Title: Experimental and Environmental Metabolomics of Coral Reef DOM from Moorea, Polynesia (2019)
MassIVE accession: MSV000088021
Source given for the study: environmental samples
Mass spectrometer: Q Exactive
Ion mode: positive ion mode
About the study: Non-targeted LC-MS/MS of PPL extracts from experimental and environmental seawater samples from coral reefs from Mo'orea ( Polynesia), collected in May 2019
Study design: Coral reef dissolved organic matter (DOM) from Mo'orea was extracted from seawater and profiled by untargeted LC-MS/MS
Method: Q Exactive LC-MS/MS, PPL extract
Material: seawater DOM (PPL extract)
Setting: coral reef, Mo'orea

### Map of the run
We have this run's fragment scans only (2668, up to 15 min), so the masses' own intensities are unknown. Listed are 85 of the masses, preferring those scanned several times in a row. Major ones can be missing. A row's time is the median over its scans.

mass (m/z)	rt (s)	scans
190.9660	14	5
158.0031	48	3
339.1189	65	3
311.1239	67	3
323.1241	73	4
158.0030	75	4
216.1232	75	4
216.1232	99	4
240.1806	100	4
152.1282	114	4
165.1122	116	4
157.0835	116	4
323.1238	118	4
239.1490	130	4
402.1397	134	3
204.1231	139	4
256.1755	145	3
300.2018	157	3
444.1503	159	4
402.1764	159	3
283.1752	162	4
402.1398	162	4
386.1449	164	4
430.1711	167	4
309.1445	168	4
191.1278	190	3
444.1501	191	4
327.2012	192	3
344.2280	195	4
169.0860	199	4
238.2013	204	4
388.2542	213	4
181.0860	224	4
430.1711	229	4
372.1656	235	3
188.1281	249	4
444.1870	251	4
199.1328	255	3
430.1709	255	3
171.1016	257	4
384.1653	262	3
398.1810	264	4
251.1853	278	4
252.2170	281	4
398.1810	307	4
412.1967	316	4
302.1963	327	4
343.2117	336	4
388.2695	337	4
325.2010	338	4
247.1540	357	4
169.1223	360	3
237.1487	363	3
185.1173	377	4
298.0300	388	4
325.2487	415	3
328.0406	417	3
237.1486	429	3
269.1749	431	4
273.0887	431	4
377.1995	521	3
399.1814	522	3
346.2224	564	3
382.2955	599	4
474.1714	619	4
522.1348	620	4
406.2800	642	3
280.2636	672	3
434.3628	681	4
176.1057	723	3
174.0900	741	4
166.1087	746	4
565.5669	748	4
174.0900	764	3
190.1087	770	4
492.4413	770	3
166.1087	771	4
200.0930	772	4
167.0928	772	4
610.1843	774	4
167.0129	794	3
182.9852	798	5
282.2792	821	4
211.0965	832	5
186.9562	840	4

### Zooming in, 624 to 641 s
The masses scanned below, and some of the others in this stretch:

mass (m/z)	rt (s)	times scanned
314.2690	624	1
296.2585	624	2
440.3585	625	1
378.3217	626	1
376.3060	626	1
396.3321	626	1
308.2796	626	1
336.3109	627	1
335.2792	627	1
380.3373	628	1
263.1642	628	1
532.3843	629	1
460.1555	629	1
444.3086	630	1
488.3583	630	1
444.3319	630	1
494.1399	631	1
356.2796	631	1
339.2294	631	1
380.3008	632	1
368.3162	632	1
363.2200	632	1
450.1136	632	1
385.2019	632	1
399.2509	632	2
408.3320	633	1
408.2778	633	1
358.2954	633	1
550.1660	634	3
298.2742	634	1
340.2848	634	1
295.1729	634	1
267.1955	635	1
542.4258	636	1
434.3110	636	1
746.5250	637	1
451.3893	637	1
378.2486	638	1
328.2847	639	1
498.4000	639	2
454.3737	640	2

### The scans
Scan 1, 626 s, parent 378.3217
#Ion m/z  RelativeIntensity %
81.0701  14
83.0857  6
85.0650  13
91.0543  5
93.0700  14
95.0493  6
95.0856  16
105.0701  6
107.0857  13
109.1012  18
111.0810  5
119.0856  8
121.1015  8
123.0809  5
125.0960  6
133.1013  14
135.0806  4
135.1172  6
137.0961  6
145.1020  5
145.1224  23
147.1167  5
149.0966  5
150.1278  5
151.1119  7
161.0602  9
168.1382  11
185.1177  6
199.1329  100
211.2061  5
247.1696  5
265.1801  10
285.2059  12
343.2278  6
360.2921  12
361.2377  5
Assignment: C20H44NO5+; most likely C20H40O5 as [M+NH4]+. No structure assigned. This scan alone may not settle the call. Confidence 0.83.
Ranked candidates:
- 0.48 1,6,11,16,21-pentaoxacyclopentacosane, C1CCOCCCCOCCCCOCCCCOCCCCOC1 as [M+NH4]+
- 0.04 4-[4-[4-[4-(4-aminobutoxy)butoxy]butoxy]butoxy]butan-1-ol, NCCCCOCCCCOCCCCOCCCCOCCCCO as [M+H]+
- 0.48 other
Assigned peaks:
- 199.1329: C11H19O3+
- 185.1177: C10H17O3+
- 168.1382: C10H18NO+
- 151.1119: C10H15O+
- 150.1278: C10H16N+
- 149.0966: C10H13O+
- 147.1167: C11H15+
- 145.1224: C8H17O2+
- 145.1020: C11H13+
- 137.0961: C9H13O+
- 135.1172: C10H15+
- 135.0806: C9H11O+
- 133.1013: C10H13+
- 125.0960: C8H13O+
- 123.0809: C8H11O+
- 119.0856: C9H11+
- 111.0810: C7H11O+
- 109.1012: C8H13+
- 107.0857: C8H11+
- 105.0701: C8H9+
- 95.0856: C7H11+
- 95.0493: C6H7O+
- 93.0700: C7H9+
- 91.0543: C7H7+
- 85.0650: C5H9O+
- 83.0857: C6H11+
- 81.0701: C6H9+

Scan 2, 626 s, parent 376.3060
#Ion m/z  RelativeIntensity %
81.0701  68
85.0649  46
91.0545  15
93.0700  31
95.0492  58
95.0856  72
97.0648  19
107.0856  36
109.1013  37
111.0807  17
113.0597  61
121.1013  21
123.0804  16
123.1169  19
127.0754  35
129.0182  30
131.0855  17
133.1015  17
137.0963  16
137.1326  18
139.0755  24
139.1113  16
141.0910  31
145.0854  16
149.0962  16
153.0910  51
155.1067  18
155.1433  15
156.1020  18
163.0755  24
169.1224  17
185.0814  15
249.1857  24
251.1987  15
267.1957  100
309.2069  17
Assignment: Best ion formula, uncertain: C20H42NO5+. Confidence 0.80.
Assigned peaks:
- 185.0814: C9H13O4+
- 169.1224: C10H17O2+
- 163.0755: C10H11O2+
- 156.1020: C8H14NO2+
- 155.1433: C10H19O+
- 155.1067: C9H15O2+
- 153.0910: C9H13O2+
- 149.0962: C10H13O+
- 145.0854: C7H13O3+
- 141.0910: C8H13O2+
- 139.1113: C9H15O+
- 139.0755: C8H11O2+
- 137.1326: C10H17+
- 137.0963: C9H13O+
- 133.1015: C10H13+
- 131.0855: C10H11+
- 129.0182: C5H5O4+
- 127.0754: C7H11O2+
- 123.1169: C9H15+
- 123.0804: C8H11O+
- 113.0597: C6H9O2+
- 111.0807: C7H11O+
- 109.1013: C8H13+
- 107.0856: C8H11+
- 97.0648: C6H9O+
- 95.0856: C7H11+
- 95.0492: C6H7O+
- 93.0700: C7H9+
- 91.0545: C7H7+
- 85.0649: C5H9O+
- 81.0701: C6H9+

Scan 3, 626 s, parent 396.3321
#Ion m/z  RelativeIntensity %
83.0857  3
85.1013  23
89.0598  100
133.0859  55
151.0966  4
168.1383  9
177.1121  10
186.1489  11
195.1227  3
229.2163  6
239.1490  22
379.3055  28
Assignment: Tentatively 2-[2-[2-[2-(2-decoxyethoxy)ethoxy]ethoxy]ethoxy]ethanol, CCCCCCCCCCOCCOCCOCCOCCOCCO or a related isomer (C20H42O6, [M+NH4]+). Confidence 0.51.
Assigned peaks:
- 379.3055: C20H43O6+
- 239.1490: C10H23O6+
- 186.1489: C10H20NO2+
- 177.1121: C8H17O4+
- 168.1383: C10H18NO+
- 133.0859: C6H13O3+
- 89.0598: C4H9O2+
- 85.1013: C6H13+

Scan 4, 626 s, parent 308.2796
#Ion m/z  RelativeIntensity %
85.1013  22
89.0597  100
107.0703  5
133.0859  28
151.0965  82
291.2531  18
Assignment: Tentatively 2-[2-(2-decoxyethoxy)ethoxy]ethanol, CCCCCCCCCCOCCOCCOCCO or a related isomer (C16H34O4, [M+NH4]+). Confidence 0.56.
Assigned peaks:
- 291.2531: C16H35O4+
- 151.0965: C6H15O4+
- 107.0703: C4H11O3+
- 85.1013: C6H13+

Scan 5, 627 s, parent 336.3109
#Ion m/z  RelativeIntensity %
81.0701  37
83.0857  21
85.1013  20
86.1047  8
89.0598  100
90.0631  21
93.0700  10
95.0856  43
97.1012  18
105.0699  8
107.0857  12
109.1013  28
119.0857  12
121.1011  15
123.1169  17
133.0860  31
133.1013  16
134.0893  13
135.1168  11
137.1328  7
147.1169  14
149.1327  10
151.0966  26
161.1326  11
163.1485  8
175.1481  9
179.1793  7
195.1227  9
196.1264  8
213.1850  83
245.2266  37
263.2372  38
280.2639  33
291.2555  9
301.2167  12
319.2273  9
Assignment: C18H42NO4+; most likely C18H38O4 as [M+NH4]+. No structure assigned. Confidence 0.76.
Assigned peaks:
- 179.1793: C13H23+
- 175.1481: C13H19+
- 163.1485: C12H19+
- 161.1326: C12H17+
- 151.0966: C6H15O4+
- 149.1327: C11H17+
- 147.1169: C11H15+
- 137.1328: C10H17+
- 135.1168: C10H15+
- 133.1013: C10H13+
- 123.1169: C9H15+
- 119.0857: C9H11+
- 109.1013: C8H13+
- 107.0857: C8H11+
- 105.0699: C8H9+
- 97.1012: C7H13+
- 95.0856: C7H11+
- 93.0700: C7H9+
- 85.1013: C6H13+
- 83.0857: C6H11+
- 81.0701: C6H9+

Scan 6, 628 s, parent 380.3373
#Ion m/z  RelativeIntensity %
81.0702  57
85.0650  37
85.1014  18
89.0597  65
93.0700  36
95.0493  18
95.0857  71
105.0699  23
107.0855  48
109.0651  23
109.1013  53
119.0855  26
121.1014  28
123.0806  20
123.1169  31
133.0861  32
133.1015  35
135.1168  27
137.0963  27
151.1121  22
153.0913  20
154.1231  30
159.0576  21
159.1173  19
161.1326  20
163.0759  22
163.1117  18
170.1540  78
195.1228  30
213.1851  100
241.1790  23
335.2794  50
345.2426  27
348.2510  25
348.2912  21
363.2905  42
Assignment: Neutral losses: C2H7N to 335.2794. Fragments with one fitting formula: 170.1540 C10H20NO+, 163.1117 C11H15O+, 161.1326 C12H17+, 159.1173 C12H15+, 154.1231 C9H16NO+, 153.0913 C9H13O2+, 151.1121 C10H15O+, 137.0963 C9H13O+, 135.1168 C10H15+, 133.1015 C10H13+, 133.0861 C6H13O3+, 123.1169 C9H15+, 123.0806 C8H11O+, 119.0855 C9H11+, 109.1013 C8H13+, 109.0651 C7H9O+, 107.0855 C8H11+, 105.0699 C8H9+, 95.0857 C7H11+, 95.0493 C6H7O+, 93.0700 C7H9+, 89.0597 C4H9O2+, 85.1014 C6H13+, 85.0650 C5H9O+, 81.0702 C6H9+. Formula: undetermined. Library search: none.

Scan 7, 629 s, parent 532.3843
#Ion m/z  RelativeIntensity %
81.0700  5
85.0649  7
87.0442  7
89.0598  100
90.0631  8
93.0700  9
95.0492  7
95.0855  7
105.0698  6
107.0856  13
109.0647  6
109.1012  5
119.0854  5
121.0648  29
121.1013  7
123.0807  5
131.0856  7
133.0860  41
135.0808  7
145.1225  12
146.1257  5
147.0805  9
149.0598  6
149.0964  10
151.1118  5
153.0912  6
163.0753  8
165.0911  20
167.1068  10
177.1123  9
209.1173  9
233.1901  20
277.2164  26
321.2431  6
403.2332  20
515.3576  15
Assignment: Tentatively CC(C)(C)CC(C)(C)c1ccc(OCCOCCOCCOCCOCCOCCOCCO)cc1 or a related isomer (C28H50O8, [M+NH4]+). This scan alone may not settle the call. Confidence 0.50.
Ranked candidates for C28H50O8 [M+NH4]+:
- 0.31 CC(C)(C)CC(C)(C)c1ccc(OCCOCCOCCOCCOCCOCCOCCO)cc1
- 0.69 other
Assigned peaks:
- 515.3576: C28H51O8+
- 403.2332: C20H35O8+
- 277.2164: C18H29O2+
- 233.1901: C16H25O+
- 209.1173: C12H17O3+
- 167.1068: C10H15O2+
- 165.0911: C10H13O2+
- 163.0753: C10H11O2+
- 153.0912: C9H13O2+
- 151.1118: C10H15O+
- 149.0964: C10H13O+
- 149.0598: C9H9O2+
- 147.0805: C10H11O+
- 145.1225: C8H17O2+
- 135.0808: C9H11O+
- 131.0856: C10H11+
- 123.0807: C8H11O+
- 121.0648: C8H9O+
- 119.0854: C9H11+
- 109.1012: C8H13+
- 109.0647: C7H9O+
- 107.0856: C8H11+
- 105.0698: C8H9+
- 95.0855: C7H11+
- 95.0492: C6H7O+
- 93.0700: C7H9+
- 87.0442: C4H7O2+
- 85.0649: C5H9O+
- 81.0700: C6H9+

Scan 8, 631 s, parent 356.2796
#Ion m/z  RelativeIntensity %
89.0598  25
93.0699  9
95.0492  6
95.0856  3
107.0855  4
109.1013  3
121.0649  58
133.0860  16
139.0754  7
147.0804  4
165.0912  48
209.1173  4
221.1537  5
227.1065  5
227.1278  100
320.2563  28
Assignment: C20H38NO4+; most likely C20H34O4 as [M+NH4]+. No structure assigned. Confidence 0.96.
Ranked candidates for C20H34O4 [M+NH4]+:
- 0.49 CC(C)(C)CC(C)(C)c1ccc(OCCOCCOCCO)cc1
- 0.51 other
Assigned peaks:
- 227.1278: C12H19O4+
- 165.0912: C10H13O2+
- 147.0804: C10H11O+
- 139.0754: C8H11O2+
- 121.0649: C8H9O+
- 95.0492: C6H7O+
- 93.0699: C7H9+

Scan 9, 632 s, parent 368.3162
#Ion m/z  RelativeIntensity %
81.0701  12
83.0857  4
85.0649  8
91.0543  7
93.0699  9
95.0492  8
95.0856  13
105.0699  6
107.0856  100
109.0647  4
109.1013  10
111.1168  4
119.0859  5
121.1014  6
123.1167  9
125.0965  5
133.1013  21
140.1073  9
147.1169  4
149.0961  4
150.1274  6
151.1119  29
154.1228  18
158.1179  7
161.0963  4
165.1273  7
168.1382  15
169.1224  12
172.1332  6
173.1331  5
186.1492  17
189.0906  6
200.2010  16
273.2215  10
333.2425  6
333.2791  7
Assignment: Best ion formula, uncertain: C22H42NO3+. Confidence 0.52.
Assigned peaks:
- 333.2791: C22H37O2+
- 273.2215: C19H29O+
- 200.2010: C12H26NO+
- 186.1492: C10H20NO2+
- 173.1331: C13H17+
- 172.1332: C9H18NO2+
- 169.1224: C10H17O2+
- 168.1382: C10H18NO+
- 165.1273: C11H17O+
- 161.0963: C11H13O+
- 158.1179: C8H16NO2+
- 154.1228: C9H16NO+
- 151.1119: C10H15O+
- 150.1274: C10H16N+
- 149.0961: C10H13O+
- 147.1169: C11H15+
- 140.1073: C8H14NO+
- 133.1013: C10H13+
- 125.0965: C8H13O+
- 123.1167: C9H15+
- 119.0859: C9H11+
- 111.1168: C8H15+
- 109.1013: C8H13+
- 109.0647: C7H9O+
- 107.0856: C8H11+
- 105.0699: C8H9+
- 95.0856: C7H11+
- 95.0492: C6H7O+
- 93.0699: C7H9+
- 91.0543: C7H7+
- 85.0649: C5H9O+
- 83.0857: C6H11+
- 81.0701: C6H9+

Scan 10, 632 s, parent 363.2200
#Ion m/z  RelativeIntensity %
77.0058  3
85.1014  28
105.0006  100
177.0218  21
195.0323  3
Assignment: C18H35O5S+; most likely C18H34O5S as [M+H]+. No structure assigned. Confidence 0.98.
Ranked candidates for C18H34O5S [M+H]+:
- 0.12 CCCCCCCCCCCCOC(=O)CCS(=O)CCC(=O)O (in silico)
- 0.88 other
Assigned peaks:
- 177.0218: C6H9O4S+
- 105.0006: C3H5O2S+
- 85.1014: C6H13+

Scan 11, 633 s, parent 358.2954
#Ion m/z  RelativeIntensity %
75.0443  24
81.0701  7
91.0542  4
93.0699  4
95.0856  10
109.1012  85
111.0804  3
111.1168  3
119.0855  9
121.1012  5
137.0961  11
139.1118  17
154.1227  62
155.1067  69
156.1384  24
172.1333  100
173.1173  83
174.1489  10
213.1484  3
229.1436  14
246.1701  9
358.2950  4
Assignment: Ion formula C20H40NO4+; adduct and structure open. Confidence 0.93.
Assigned peaks:
- 358.2950: C20H40NO4+ precursor
- 246.1701: C12H24NO4+
- 229.1436: C12H21O4+
- 174.1489: C9H20NO2+
- 173.1173: C9H17O3+
- 172.1333: C9H18NO2+
- 156.1384: C9H18NO+
- 155.1067: C9H15O2+
- 154.1227: C9H16NO+
- 139.1118: C9H15O+
- 137.0961: C9H13O+
- 119.0855: C9H11+
- 109.1012: C8H13+
- 95.0856: C7H11+
- 93.0699: C7H9+
- 81.0701: C6H9+
- 75.0443: C3H7O2+

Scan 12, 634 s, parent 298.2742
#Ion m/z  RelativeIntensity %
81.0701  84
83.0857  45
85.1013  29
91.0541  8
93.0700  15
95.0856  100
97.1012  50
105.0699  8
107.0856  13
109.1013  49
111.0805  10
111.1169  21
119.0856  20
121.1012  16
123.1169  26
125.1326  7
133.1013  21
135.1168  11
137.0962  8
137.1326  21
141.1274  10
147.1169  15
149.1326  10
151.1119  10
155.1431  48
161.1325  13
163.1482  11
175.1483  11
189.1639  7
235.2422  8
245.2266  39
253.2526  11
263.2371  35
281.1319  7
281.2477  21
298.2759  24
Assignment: Ion formula C18H36NO2+; adduct and structure open. Confidence 1.00. Class: Fatty Acyls.
Assigned peaks:
- 298.2759: C18H36NO2+ precursor
- 281.2477: C18H33O2+
- 263.2371: C18H31O+
- 253.2526: C17H33O+
- 245.2266: C18H29+
- 235.2422: C17H31+
- 163.1482: C12H19+
- 161.1325: C12H17+
- 155.1431: C10H19O+
- 151.1119: C10H15O+
- 149.1326: C11H17+
- 147.1169: C11H15+
- 141.1274: C9H17O+
- 137.1326: C10H17+
- 137.0962: C9H13O+
- 135.1168: C10H15+
- 133.1013: C10H13+
- 125.1326: C9H17+
- 123.1169: C9H15+
- 119.0856: C9H11+
- 111.1169: C8H15+
- 111.0805: C7H11O+
- 109.1013: C8H13+
- 107.0856: C8H11+
- 105.0699: C8H9+
- 97.1012: C7H13+
- 95.0856: C7H11+
- 93.0700: C7H9+
- 91.0541: C7H7+
- 85.1013: C6H13+
- 83.0857: C6H11+
- 81.0701: C6H9+

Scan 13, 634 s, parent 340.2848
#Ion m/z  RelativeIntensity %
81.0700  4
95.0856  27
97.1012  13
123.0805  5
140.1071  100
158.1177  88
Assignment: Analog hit: GABA-C12:0 | CCCCCCCCCCCC(=O)NCCCC(=O)O | [M+H]+ | delta +54.0470 | +C4H6. So [M+H]+ of C20H37NO3. The formula is firmer than the structure.
Assigned peaks:
- 158.1177: C8H16NO2+
- 140.1071: C8H14NO+
- 123.0805: C8H11O+
- 97.1012: C7H13+
- 95.0856: C7H11+
- 81.0700: C6H9+

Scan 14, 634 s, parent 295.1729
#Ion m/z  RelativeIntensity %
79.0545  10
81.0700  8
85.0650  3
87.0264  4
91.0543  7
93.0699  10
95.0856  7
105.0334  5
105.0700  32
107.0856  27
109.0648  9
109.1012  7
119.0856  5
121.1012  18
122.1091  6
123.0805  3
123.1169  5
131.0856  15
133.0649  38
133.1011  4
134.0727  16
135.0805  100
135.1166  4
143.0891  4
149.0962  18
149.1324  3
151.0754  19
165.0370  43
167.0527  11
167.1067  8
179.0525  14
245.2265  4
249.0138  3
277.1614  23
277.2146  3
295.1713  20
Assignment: Ion formula C17H27O2S+; adduct and structure open. Confidence 0.91.
Assigned peaks:
- 295.1713: C17H27O2S+ precursor
- 277.1614: C17H25OS+
- 179.0525: C10H11OS+
- 167.1067: C10H15O2+
- 167.0527: C9H11OS+
- 165.0370: C9H9OS+
- 151.0754: C9H11O2+
- 149.0962: C10H13O+
- 135.0805: C9H11O+
- 134.0727: C9H10O+•
- 133.0649: C9H9O+
- 131.0856: C10H11+
- 123.1169: C9H15+
- 119.0856: C9H11+
- 109.1012: C8H13+
- 109.0648: C7H9O+
- 107.0856: C8H11+
- 105.0700: C8H9+
- 105.0334: C7H5O+
- 95.0856: C7H11+
- 93.0699: C7H9+
- 91.0543: C7H7+
- 81.0700: C6H9+
- 79.0545: C6H7+

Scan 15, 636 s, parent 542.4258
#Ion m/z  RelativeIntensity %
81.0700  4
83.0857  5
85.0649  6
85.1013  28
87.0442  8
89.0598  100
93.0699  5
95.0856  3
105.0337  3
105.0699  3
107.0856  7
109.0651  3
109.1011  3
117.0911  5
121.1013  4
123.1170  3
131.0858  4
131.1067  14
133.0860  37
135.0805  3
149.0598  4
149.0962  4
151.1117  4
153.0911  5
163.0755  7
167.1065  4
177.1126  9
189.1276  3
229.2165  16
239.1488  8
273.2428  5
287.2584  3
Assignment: C27H60NO9+; most likely C27H56O9 as [M+NH4]+. No structure assigned. Confidence 0.93.
Ranked candidates for C27H56O9 [M+NH4]+:
- 0.52 CCCCCCCCCCCOCCOCCOCCOCCOCCOCCOCCOCCO
- 0.48 other
Assigned peaks:
- 273.2428: C16H33O3+
- 239.1488: C10H23O6+
- 229.2165: C14H29O2+
- 177.1126: C8H17O4+
- 163.0755: C10H11O2+
- 153.0911: C9H13O2+
- 149.0962: C10H13O+
- 149.0598: C9H9O2+
- 133.0860: C6H13O3+
- 131.1067: C7H15O2+
- 117.0911: C6H13O2+
- 107.0856: C8H11+
- 93.0699: C7H9+
- 89.0598: C4H9O2+
- 87.0442: C4H7O2+
- 85.1013: C6H13+
- 85.0649: C5H9O+
- 83.0857: C6H11+
- 81.0700: C6H9+

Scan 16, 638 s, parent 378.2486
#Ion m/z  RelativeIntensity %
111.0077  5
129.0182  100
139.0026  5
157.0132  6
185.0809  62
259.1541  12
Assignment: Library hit: Tributyl citrate; C18H32O7; [M+NH4]+; CCCCOC(=O)CC(O)(CC(=O)OCCCC)C(=O)OCCCC.
Assigned peaks:
- 259.1541: C13H23O5+
- 185.0809: C9H13O4+
- 157.0132: C6H5O5+
- 129.0182: C5H5O4+
- 111.0077: C5H3O3+

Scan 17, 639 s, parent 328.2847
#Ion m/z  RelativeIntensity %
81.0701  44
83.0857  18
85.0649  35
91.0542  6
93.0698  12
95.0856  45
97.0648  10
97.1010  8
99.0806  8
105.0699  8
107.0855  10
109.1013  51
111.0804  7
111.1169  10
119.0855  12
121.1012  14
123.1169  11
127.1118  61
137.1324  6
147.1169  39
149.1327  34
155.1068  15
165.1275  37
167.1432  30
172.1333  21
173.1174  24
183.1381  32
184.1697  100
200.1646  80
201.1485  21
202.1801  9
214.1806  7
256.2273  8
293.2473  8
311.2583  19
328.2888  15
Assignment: Ion formula C19H38NO3+; adduct and structure open. Confidence 1.00.
Assigned peaks:
- 311.2583: C19H35O3+
- 293.2473: C19H33O2+
- 256.2273: C15H30NO2+
- 214.1806: C12H24NO2+
- 202.1801: C11H24NO2+
- 201.1485: C11H21O3+
- 200.1646: C11H22NO2+
- 184.1697: C11H22NO+
- 183.1381: C11H19O2+
- 173.1174: C9H17O3+
- 172.1333: C9H18NO2+
- 167.1432: C11H19O+
- 165.1275: C11H17O+
- 155.1068: C9H15O2+
- 149.1327: C11H17+
- 147.1169: C11H15+
- 137.1324: C10H17+
- 127.1118: C8H15O+
- 123.1169: C9H15+
- 119.0855: C9H11+
- 111.1169: C8H15+
- 111.0804: C7H11O+
- 109.1013: C8H13+
- 107.0855: C8H11+
- 105.0699: C8H9+
- 99.0806: C6H11O+
- 97.1010: C7H13+
- 97.0648: C6H9O+
- 95.0856: C7H11+
- 93.0698: C7H9+
- 91.0542: C7H7+
- 85.0649: C5H9O+
- 83.0857: C6H11+
- 81.0701: C6H9+

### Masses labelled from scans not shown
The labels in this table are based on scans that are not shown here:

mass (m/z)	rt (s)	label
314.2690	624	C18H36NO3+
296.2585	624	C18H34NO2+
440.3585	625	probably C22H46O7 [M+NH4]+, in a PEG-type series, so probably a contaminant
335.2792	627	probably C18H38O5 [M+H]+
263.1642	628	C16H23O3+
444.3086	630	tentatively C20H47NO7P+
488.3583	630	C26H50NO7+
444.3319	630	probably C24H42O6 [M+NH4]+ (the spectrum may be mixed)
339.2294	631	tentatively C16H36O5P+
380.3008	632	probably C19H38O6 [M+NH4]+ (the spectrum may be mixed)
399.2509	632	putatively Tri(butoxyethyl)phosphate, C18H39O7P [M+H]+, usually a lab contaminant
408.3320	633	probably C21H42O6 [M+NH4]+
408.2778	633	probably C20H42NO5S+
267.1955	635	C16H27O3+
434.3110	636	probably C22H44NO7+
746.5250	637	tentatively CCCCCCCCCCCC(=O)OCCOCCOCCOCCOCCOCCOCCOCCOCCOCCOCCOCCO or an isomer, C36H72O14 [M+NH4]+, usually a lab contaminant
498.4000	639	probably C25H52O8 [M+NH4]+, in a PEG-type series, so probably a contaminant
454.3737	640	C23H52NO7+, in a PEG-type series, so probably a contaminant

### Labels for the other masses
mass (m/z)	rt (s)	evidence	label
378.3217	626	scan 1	probably C20H40O5 [M+NH4]+
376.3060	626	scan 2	tentatively C20H42NO5+
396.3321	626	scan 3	tentatively 2-[2-[2-[2-(2-decoxyethoxy)ethoxy]ethoxy]ethoxy]ethanol or an isomer, C20H42O6 [M+NH4]+, usually a lab contaminant
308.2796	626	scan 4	tentatively 2-[2-(2-decoxyethoxy)ethoxy]ethanol or an isomer, C16H34O4 [M+NH4]+, usually a lab contaminant
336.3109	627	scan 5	probably C18H38O4 [M+NH4]+, in a PEG-type series, so probably a contaminant
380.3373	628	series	probably an ethoxylated polymer, in a series with steps of C2H4O
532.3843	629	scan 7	tentatively CC(C)(C)CC(C)(C)c1ccc(OCCOCCOCCOCCOCCOCCOCCO)cc1 or an isomer, C28H50O8 [M+NH4]+, usually a lab contaminant
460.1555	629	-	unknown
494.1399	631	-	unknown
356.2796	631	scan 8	probably C20H34O4 [M+NH4]+
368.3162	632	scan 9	tentatively C22H42NO3+
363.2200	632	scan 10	probably C18H34O5S [M+H]+
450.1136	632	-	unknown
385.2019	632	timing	probably [M+Na]+ of the molecule that gives 363.2200 (C18H34O5S)
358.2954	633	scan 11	C20H40NO4+
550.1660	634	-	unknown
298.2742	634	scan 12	C18H36NO2+
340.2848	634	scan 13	probably C20H37NO3 [M+H]+
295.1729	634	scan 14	C17H27O2S+
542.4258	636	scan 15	probably C27H56O9 [M+NH4]+, in a PEG-type series, so probably a contaminant
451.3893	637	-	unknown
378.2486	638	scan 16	putatively Tributyl citrate, C18H32O7 [M+NH4]+, usually a lab contaminant
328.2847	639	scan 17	C19H38NO3+

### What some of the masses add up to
- At 632 s, 2 masses probably come from one molecule, C18H34O5S: 363.2200 [M+H]+ and 385.2019 [M+Na]+.